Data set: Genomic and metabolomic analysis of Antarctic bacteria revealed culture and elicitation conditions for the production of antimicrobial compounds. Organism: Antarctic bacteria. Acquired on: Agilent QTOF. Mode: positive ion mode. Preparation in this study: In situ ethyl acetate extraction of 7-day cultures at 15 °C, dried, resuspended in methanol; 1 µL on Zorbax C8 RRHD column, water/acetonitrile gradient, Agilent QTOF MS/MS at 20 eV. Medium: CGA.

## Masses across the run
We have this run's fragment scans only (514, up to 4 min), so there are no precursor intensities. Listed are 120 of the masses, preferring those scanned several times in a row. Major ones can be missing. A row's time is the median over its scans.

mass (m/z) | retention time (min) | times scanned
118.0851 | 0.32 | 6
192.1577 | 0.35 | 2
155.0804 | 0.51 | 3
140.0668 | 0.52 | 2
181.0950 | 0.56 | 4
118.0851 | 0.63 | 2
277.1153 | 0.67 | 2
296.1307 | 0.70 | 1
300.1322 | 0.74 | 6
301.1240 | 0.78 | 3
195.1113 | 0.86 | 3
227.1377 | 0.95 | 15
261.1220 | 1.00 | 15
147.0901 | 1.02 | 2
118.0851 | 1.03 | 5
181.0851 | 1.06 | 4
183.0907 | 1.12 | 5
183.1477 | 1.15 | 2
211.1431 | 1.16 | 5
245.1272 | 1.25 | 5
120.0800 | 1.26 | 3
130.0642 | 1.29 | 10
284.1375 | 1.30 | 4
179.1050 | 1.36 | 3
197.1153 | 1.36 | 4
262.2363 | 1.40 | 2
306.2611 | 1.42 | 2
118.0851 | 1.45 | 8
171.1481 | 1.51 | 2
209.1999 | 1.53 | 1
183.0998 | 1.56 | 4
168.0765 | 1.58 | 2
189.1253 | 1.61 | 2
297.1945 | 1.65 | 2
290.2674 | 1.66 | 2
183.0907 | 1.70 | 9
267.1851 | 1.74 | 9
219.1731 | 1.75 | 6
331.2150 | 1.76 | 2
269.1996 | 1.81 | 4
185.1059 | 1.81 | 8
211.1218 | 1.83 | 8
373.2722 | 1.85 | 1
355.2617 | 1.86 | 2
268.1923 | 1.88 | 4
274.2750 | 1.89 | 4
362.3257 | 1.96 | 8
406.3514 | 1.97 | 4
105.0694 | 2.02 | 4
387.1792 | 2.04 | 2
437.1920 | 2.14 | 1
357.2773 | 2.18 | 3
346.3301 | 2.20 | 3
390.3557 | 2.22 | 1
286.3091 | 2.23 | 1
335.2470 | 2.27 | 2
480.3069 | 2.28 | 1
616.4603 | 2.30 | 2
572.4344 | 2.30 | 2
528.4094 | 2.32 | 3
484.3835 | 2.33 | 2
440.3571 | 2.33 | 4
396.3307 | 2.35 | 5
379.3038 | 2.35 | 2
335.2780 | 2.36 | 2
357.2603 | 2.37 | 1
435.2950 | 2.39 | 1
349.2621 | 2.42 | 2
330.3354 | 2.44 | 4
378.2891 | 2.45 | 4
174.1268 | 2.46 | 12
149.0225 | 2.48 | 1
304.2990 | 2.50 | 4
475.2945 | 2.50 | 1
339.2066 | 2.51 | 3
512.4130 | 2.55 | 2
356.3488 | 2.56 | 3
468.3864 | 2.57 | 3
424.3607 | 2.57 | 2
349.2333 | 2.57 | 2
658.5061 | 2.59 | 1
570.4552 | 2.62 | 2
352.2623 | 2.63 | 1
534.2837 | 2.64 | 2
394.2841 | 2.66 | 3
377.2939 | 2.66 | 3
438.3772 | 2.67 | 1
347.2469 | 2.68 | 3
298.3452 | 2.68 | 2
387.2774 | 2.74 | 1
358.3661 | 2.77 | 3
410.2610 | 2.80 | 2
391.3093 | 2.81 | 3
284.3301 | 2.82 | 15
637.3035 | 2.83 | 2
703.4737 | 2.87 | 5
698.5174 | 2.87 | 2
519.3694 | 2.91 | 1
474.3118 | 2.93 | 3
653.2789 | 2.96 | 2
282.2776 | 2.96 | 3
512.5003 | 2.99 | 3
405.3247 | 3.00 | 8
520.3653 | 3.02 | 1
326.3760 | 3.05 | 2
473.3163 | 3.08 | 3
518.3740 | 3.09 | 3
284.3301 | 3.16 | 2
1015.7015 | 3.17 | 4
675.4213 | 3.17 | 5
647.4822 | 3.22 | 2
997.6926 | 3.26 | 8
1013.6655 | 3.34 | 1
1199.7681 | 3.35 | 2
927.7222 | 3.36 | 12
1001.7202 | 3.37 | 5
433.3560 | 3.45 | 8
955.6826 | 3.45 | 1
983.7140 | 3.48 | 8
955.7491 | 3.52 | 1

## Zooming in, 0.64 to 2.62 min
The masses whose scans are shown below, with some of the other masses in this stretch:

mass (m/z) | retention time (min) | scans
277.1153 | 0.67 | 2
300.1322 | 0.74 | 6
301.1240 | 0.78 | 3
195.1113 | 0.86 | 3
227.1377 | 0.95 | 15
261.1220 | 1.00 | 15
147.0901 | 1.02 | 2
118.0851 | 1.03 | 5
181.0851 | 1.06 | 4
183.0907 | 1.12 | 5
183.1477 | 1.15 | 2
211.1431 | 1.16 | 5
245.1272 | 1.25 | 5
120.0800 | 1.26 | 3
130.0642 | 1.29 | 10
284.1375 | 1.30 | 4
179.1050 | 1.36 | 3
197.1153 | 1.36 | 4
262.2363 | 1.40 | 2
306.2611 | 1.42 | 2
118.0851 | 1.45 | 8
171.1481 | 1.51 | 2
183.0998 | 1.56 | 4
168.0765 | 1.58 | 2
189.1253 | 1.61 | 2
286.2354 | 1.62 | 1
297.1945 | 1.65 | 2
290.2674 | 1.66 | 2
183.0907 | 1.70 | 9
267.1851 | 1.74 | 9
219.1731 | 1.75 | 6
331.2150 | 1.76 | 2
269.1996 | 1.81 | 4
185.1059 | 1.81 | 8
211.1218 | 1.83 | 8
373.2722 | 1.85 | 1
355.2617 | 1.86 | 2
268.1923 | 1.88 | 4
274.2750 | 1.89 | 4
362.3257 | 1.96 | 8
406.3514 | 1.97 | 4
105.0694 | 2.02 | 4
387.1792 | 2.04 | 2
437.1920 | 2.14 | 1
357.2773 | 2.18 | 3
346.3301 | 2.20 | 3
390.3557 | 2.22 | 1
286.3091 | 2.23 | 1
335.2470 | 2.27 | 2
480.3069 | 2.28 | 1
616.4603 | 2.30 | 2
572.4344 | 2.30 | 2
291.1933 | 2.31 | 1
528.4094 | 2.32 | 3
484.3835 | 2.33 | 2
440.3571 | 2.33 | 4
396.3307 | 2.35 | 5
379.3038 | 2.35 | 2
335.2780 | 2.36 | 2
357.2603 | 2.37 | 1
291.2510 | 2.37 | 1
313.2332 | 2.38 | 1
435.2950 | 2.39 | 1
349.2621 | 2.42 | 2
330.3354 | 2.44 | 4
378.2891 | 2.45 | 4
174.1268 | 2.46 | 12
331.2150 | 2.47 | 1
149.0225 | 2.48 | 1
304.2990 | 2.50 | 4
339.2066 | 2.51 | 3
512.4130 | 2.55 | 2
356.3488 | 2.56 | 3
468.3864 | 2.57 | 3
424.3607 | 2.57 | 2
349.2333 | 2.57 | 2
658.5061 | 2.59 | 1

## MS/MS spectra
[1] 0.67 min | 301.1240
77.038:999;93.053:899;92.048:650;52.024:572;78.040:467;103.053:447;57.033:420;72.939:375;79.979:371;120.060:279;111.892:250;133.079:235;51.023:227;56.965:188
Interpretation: By mass alone: 93.053 C3H9O3+, 57.033 C3H5O+. Formula: undetermined. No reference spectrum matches.

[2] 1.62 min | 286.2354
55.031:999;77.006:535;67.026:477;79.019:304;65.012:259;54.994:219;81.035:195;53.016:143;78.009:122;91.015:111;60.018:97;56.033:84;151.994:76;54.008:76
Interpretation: The ion is C16H32NO3+. A better scan would help confirm this. Some main peaks are unassigned, so the spectrum may be mixed.

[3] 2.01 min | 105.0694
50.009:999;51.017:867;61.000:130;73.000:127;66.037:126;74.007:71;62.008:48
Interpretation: The ion is C8H9+. Some main peaks are unassigned, so the spectrum may be mixed.

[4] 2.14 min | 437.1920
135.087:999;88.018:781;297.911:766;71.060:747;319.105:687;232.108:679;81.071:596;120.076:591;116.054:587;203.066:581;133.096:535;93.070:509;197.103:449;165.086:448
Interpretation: Ion formula probably C24H30NaO6+. A better scan would help confirm this.

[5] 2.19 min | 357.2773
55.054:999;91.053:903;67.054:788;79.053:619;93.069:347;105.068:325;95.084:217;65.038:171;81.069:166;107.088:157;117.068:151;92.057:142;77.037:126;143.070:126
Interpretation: Ion formula probably C24H37O2+. Estimated probability 0.56.
Annotated peaks: 117.068 = C9H9+ | 105.068 = C8H9+ | 95.084 = C7H11+ | 93.069 = C7H9+ | 91.053 = C7H7+ | 81.069 = C6H9+ | 79.053 = C6H7+ | 77.037 = C6H5+ | 67.054 = C5H7+ | 65.038 = C5H5+ | 55.054 = C4H7+

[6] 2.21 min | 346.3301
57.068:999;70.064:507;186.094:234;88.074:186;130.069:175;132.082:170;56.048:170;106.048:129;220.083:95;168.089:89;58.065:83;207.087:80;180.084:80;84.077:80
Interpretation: Ion C20H44NO3+, likely [M+H]+ of C20H43NO3; structure open. Estimated probability 0.81. Likely class: Fatty Acyls.
Annotated peaks: 106.048 = C3H8NO3+ | 88.074 = C4H10NO+ | 70.064 = C4H8N+ | 58.065 = C3H8N+ | 57.068 = C4H9+ | 56.048 = C3H6N+
Structure candidates for C20H43NO3 [M+H]+, most likely first: 2-[2-(2-hydroxyethoxy)ethyl-tetradecylamino]ethanol, CCCCCCCCCCCCCCN(CCO)CCOCCO, p=10% | other, p=90%

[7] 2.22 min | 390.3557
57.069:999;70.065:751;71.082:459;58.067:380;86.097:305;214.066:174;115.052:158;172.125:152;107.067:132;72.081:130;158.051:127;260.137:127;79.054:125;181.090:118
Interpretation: By mass alone: 86.097 C5H12N+, 79.054 C6H7+, 72.081 C4H10N+, 70.065 C4H8N+, 57.069 C4H9+. Formula: undetermined. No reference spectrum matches.

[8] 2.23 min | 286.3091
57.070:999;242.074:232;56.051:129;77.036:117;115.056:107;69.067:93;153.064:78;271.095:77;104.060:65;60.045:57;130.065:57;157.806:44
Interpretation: Ion formula probably C18H40NO+. A better scan would help confirm this. Estimated probability 0.75.
Annotated peaks: 60.045 = C2H6NO+ | 57.070 = C4H9+ | 56.051 = C3H6N+

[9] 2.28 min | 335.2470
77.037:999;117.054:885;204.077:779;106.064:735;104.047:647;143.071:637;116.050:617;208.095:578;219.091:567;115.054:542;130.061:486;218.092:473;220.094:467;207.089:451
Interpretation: Ion formula probably C23H31N2+. Some main peaks are unassigned, so the spectrum may be mixed.

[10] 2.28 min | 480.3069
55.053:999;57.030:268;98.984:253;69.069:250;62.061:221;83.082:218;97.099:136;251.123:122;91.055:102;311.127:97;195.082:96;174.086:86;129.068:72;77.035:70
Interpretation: Probably LPE 18:1, C23H46NO7P, as [M+H]+. Estimated probability 0.74.
Annotated peaks: 311.127 = C12H24O7P+ | 98.984 = H4O4P+ | 97.099 = C7H13+ | 91.055 = C7H7+ | 69.069 = C5H9+ | 62.061 = C2H8NO+ | 55.053 = C4H7+

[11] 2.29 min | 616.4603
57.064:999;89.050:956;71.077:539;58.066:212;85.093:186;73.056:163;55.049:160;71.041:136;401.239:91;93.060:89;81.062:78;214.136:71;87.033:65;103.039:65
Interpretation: Ion formula probably C30H66NO11+. A better scan would help confirm this. Some main peaks are unassigned, so the spectrum may be mixed.

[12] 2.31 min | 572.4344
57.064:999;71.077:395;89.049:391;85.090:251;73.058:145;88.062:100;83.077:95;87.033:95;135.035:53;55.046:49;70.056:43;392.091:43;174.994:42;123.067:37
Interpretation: The ion is C28H62NO10+. A better scan would help confirm this. Some main peaks are unassigned, so the spectrum may be mixed.

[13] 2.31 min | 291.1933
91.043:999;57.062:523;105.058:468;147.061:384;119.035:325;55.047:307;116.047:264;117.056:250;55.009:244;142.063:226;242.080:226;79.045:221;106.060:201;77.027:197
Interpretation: Ion formula probably C18H27O3+. A better scan would help confirm this. Some main peaks are unassigned, so the spectrum may be mixed.

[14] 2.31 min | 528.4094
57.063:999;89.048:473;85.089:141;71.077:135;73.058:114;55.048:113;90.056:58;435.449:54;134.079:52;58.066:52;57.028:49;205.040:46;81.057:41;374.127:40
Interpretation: Ion formula probably C26H58NO9+. A better scan would help confirm this. Some main peaks are unassigned, so the spectrum may be mixed.

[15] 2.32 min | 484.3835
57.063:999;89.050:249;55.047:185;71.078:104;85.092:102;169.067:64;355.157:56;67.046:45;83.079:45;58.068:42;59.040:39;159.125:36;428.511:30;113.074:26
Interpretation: Ion formula probably C24H54NO8+. A better scan would help confirm this. Some main peaks are unassigned, so the spectrum may be mixed.

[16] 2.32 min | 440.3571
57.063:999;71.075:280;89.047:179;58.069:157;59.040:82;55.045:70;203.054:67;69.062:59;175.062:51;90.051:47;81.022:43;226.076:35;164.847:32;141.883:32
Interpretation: Ion formula probably C22H50NO7+. A better scan would help confirm this. Some main peaks are unassigned, so the spectrum may be mixed.

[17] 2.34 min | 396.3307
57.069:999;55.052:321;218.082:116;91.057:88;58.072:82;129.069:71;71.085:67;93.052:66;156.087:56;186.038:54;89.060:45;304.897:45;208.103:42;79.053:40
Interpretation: Ion C20H46NO6+, likely [M+NH4]+ of C20H42O6; structure open. Estimated probability 0.72. Likely class: Organooxygen compounds. A better scan would help confirm this.
Annotated peaks: 129.069 = C10H9+ | 89.060 = C4H9O2+ | 71.085 = C5H11+ | 57.069 = C4H9+
Structure candidates for C20H42O6 [M+NH4]+, most likely first: 2-[2-[2-[2-(2-decoxyethoxy)ethoxy]ethoxy]ethoxy]ethanol, CCCCCCCCCCOCCOCCOCCOCCOCCO, p=27% | CCCCCCC(C)CCOCCOCCOCCOCCOCCO, p=4% | other, p=69%

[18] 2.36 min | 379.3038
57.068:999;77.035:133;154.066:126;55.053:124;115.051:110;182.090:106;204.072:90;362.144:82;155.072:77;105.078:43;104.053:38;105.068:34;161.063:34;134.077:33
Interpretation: Ion formula probably C20H43O6+. This ion alone may not settle the call. Estimated probability 0.75.
Annotated peaks: 57.068 = C4H9+ | 55.053 = C4H7+

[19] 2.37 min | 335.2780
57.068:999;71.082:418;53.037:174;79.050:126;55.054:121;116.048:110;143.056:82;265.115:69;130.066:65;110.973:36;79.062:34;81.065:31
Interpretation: Ion formula probably C18H39O5+. A better scan would help confirm this. Some main peaks are unassigned, so the spectrum may be mixed.

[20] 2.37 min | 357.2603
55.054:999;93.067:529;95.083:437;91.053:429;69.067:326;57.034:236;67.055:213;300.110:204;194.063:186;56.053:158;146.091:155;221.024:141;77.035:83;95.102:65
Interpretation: Ion formula probably C20H37O5+. A better scan would help confirm this. Some main peaks are unassigned, so the spectrum may be mixed.

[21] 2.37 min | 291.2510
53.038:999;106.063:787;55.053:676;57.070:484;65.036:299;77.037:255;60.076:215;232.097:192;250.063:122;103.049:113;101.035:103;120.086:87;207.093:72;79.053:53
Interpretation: Ion formula probably C16H35O4+. A better scan would help confirm this. Estimated probability 0.72.
Annotated peaks: 79.053 = C6H7+ | 77.037 = C6H5+ | 57.070 = C4H9+ | 55.053 = C4H7+ | 53.038 = C4H5+

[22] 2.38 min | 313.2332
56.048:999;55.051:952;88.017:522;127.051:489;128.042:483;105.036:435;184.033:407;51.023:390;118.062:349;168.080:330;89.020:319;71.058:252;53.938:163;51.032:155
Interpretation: By mass alone: 56.048 C3H6N+, 51.023 C4H3+. Formula: undetermined. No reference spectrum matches.

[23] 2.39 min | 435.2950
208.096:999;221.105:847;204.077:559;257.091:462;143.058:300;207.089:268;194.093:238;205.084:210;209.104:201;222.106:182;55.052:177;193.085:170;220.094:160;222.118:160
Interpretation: Formula: undetermined. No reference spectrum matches.

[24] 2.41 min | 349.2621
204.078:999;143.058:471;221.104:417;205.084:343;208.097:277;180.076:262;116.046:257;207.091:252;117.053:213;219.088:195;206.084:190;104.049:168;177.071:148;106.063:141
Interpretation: By mass alone: 117.053 C5H9O3+, 104.049 C7H6N+. Formula: undetermined. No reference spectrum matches.

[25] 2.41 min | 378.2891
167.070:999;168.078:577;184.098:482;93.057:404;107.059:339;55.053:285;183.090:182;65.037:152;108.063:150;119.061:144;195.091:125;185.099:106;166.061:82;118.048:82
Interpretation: By mass alone: 118.048 C4H8NO3+, 55.053 C4H7+. Formula: undetermined. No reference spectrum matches.

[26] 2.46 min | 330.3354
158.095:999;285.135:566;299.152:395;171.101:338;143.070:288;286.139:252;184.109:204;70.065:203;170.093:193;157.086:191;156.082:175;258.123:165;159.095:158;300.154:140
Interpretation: The ion is C20H44NO2+. A better scan would help confirm this. Some main peaks are unassigned, so the spectrum may be mixed.

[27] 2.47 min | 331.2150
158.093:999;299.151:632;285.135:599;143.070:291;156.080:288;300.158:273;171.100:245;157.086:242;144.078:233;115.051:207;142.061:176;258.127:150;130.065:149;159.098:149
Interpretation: The ion is C23H27N2+. A better scan would help confirm this. Some main peaks are unassigned, so the spectrum may be mixed.

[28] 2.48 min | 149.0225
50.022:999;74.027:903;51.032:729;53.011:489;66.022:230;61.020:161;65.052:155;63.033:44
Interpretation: Ion formula probably C8H5O3+. Some main peaks are unassigned, so the spectrum may be mixed.

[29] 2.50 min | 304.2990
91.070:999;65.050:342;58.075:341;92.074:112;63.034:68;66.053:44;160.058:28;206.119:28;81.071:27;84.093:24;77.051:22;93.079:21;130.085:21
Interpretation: The ion is C21H38N+. Some main peaks are unassigned, so the spectrum may be mixed.

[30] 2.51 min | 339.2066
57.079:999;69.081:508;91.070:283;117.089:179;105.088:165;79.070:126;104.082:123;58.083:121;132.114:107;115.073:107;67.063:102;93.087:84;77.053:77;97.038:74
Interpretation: Ion formula probably C21H27N2O2+. A better scan would help confirm this. Some main peaks are unassigned, so the spectrum may be mixed.

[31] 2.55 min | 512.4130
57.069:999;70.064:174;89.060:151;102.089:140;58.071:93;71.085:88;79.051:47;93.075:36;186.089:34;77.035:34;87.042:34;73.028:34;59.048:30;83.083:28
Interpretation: Ion C26H58NO8+, likely [M+NH4]+ of C26H54O8; structure open. Estimated probability 0.75.
Annotated peaks: 89.060 = C4H9O2+ | 71.085 = C5H11+ | 57.069 = C4H9+
Structure candidates for C26H54O8 [M+NH4]+, most likely first: Dodecylheptaglycol, CCCCCCCCCCCCOCCOCCOCCOCCOCCOCCOCCO, p=42% | other, p=58%

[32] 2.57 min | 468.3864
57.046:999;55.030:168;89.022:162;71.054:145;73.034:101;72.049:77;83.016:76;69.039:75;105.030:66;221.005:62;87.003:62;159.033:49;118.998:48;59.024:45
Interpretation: The ion is C24H54NO7+. A better scan would help confirm this. Some main peaks are unassigned, so the spectrum may be mixed.

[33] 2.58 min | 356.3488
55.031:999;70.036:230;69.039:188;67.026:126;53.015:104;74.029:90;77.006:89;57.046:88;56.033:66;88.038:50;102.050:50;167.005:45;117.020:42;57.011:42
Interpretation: Ion formula probably C22H46NO2+. A better scan would help confirm this. Some main peaks are unassigned, so the spectrum may be mixed.

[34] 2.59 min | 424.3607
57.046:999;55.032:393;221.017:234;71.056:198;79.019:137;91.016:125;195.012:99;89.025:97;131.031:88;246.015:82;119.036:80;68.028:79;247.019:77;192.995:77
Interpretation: The ion is C22H50NO6+. A better scan would help confirm this. Some main peaks are unassigned, so the spectrum may be mixed.

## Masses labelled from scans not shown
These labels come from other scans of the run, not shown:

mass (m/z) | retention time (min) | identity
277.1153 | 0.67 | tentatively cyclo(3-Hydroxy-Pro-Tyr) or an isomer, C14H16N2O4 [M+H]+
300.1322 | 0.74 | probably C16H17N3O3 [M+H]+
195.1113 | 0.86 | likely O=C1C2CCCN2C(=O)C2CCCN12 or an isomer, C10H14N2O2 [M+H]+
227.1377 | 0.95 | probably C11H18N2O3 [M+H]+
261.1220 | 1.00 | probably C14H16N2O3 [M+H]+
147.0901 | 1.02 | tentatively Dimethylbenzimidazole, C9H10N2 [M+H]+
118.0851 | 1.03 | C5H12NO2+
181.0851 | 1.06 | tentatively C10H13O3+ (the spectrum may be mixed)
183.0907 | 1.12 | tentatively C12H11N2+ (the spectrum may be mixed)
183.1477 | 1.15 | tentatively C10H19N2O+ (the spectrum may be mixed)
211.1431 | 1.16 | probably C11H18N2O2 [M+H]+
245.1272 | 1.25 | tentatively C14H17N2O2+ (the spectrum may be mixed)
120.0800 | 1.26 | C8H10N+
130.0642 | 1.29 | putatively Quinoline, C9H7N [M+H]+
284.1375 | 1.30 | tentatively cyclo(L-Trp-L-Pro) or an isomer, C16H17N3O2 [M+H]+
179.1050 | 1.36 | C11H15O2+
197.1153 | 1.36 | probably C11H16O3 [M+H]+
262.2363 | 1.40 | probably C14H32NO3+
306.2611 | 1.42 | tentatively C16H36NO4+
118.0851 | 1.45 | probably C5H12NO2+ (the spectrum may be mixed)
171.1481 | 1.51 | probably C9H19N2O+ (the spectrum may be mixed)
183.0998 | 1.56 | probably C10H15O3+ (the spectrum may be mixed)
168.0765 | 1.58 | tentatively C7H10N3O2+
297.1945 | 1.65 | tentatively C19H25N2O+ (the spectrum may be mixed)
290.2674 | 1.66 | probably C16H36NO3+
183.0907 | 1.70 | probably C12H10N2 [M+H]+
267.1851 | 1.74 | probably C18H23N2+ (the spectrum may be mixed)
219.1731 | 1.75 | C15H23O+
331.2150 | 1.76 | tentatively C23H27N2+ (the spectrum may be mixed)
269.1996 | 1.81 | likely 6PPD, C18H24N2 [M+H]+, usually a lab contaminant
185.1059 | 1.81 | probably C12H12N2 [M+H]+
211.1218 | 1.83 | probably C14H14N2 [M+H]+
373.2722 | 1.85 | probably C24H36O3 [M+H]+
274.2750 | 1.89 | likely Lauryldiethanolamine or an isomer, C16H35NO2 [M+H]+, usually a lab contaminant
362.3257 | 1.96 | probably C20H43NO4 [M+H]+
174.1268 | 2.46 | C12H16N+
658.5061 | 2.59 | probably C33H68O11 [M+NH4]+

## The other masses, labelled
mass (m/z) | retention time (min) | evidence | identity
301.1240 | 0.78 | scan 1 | not assigned
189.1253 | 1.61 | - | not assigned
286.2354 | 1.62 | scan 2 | probably C16H32NO3+ (the spectrum may be mixed)
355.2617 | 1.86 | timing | probably [M+H-H2O]+ of the molecule that gives 373.2722 (C24H36O3)
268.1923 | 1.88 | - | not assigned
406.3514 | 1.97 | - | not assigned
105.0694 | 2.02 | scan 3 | probably C8H9+ (the spectrum may be mixed)
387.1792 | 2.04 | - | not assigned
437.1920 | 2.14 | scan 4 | tentatively C24H30NaO6+
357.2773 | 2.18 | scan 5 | tentatively C24H37O2+
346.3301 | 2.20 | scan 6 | probably C20H43NO3 [M+H]+
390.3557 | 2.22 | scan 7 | not assigned
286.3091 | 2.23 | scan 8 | tentatively C18H40NO+
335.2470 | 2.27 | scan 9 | tentatively C23H31N2+ (the spectrum may be mixed)
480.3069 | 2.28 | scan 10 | likely LPE 18:1, C23H46NO7P [M+H]+
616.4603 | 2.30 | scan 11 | tentatively C30H66NO11+ (the spectrum may be mixed), in a PEG-type series, so probably a contaminant
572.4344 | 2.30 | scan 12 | probably C28H62NO10+ (the spectrum may be mixed), in a PEG-type series, so probably a contaminant
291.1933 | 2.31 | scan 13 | tentatively C18H27O3+ (the spectrum may be mixed)
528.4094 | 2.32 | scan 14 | tentatively C26H58NO9+ (the spectrum may be mixed), in a PEG-type series, so probably a contaminant
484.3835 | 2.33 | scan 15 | tentatively C24H54NO8+ (the spectrum may be mixed), in a PEG-type series, so probably a contaminant
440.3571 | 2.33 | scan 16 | tentatively C22H50NO7+ (the spectrum may be mixed), in a PEG-type series, so probably a contaminant
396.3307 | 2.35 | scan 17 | probably C20H42O6 [M+NH4]+, in a PEG-type series, so probably a contaminant
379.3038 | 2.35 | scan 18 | tentatively C20H43O6+
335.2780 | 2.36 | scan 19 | tentatively C18H39O5+ (the spectrum may be mixed)
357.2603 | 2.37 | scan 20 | tentatively C20H37O5+ (the spectrum may be mixed)
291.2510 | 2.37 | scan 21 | tentatively C16H35O4+
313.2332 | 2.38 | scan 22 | not assigned
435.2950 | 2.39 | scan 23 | not assigned
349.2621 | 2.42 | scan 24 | not assigned
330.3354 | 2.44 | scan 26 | probably C20H44NO2+ (the spectrum may be mixed)
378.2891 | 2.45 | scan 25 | not assigned
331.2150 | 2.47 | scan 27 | probably C23H27N2+ (the spectrum may be mixed)
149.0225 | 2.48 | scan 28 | tentatively C8H5O3+ (the spectrum may be mixed)
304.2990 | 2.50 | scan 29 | probably C21H38N+ (the spectrum may be mixed)
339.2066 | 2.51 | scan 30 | tentatively C21H27N2O2+ (the spectrum may be mixed)
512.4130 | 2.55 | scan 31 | probably C26H54O8 [M+NH4]+
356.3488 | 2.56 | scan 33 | tentatively C22H46NO2+ (the spectrum may be mixed)
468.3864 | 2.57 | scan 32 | probably C24H54NO7+ (the spectrum may be mixed)
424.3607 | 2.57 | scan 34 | probably C22H50NO6+ (the spectrum may be mixed)
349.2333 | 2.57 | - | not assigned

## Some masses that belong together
- At 1.85 min, 2 masses probably come from one molecule, C24H36O3: 373.2722 [M+H]+ and 355.2617 [M+H-H2O]+.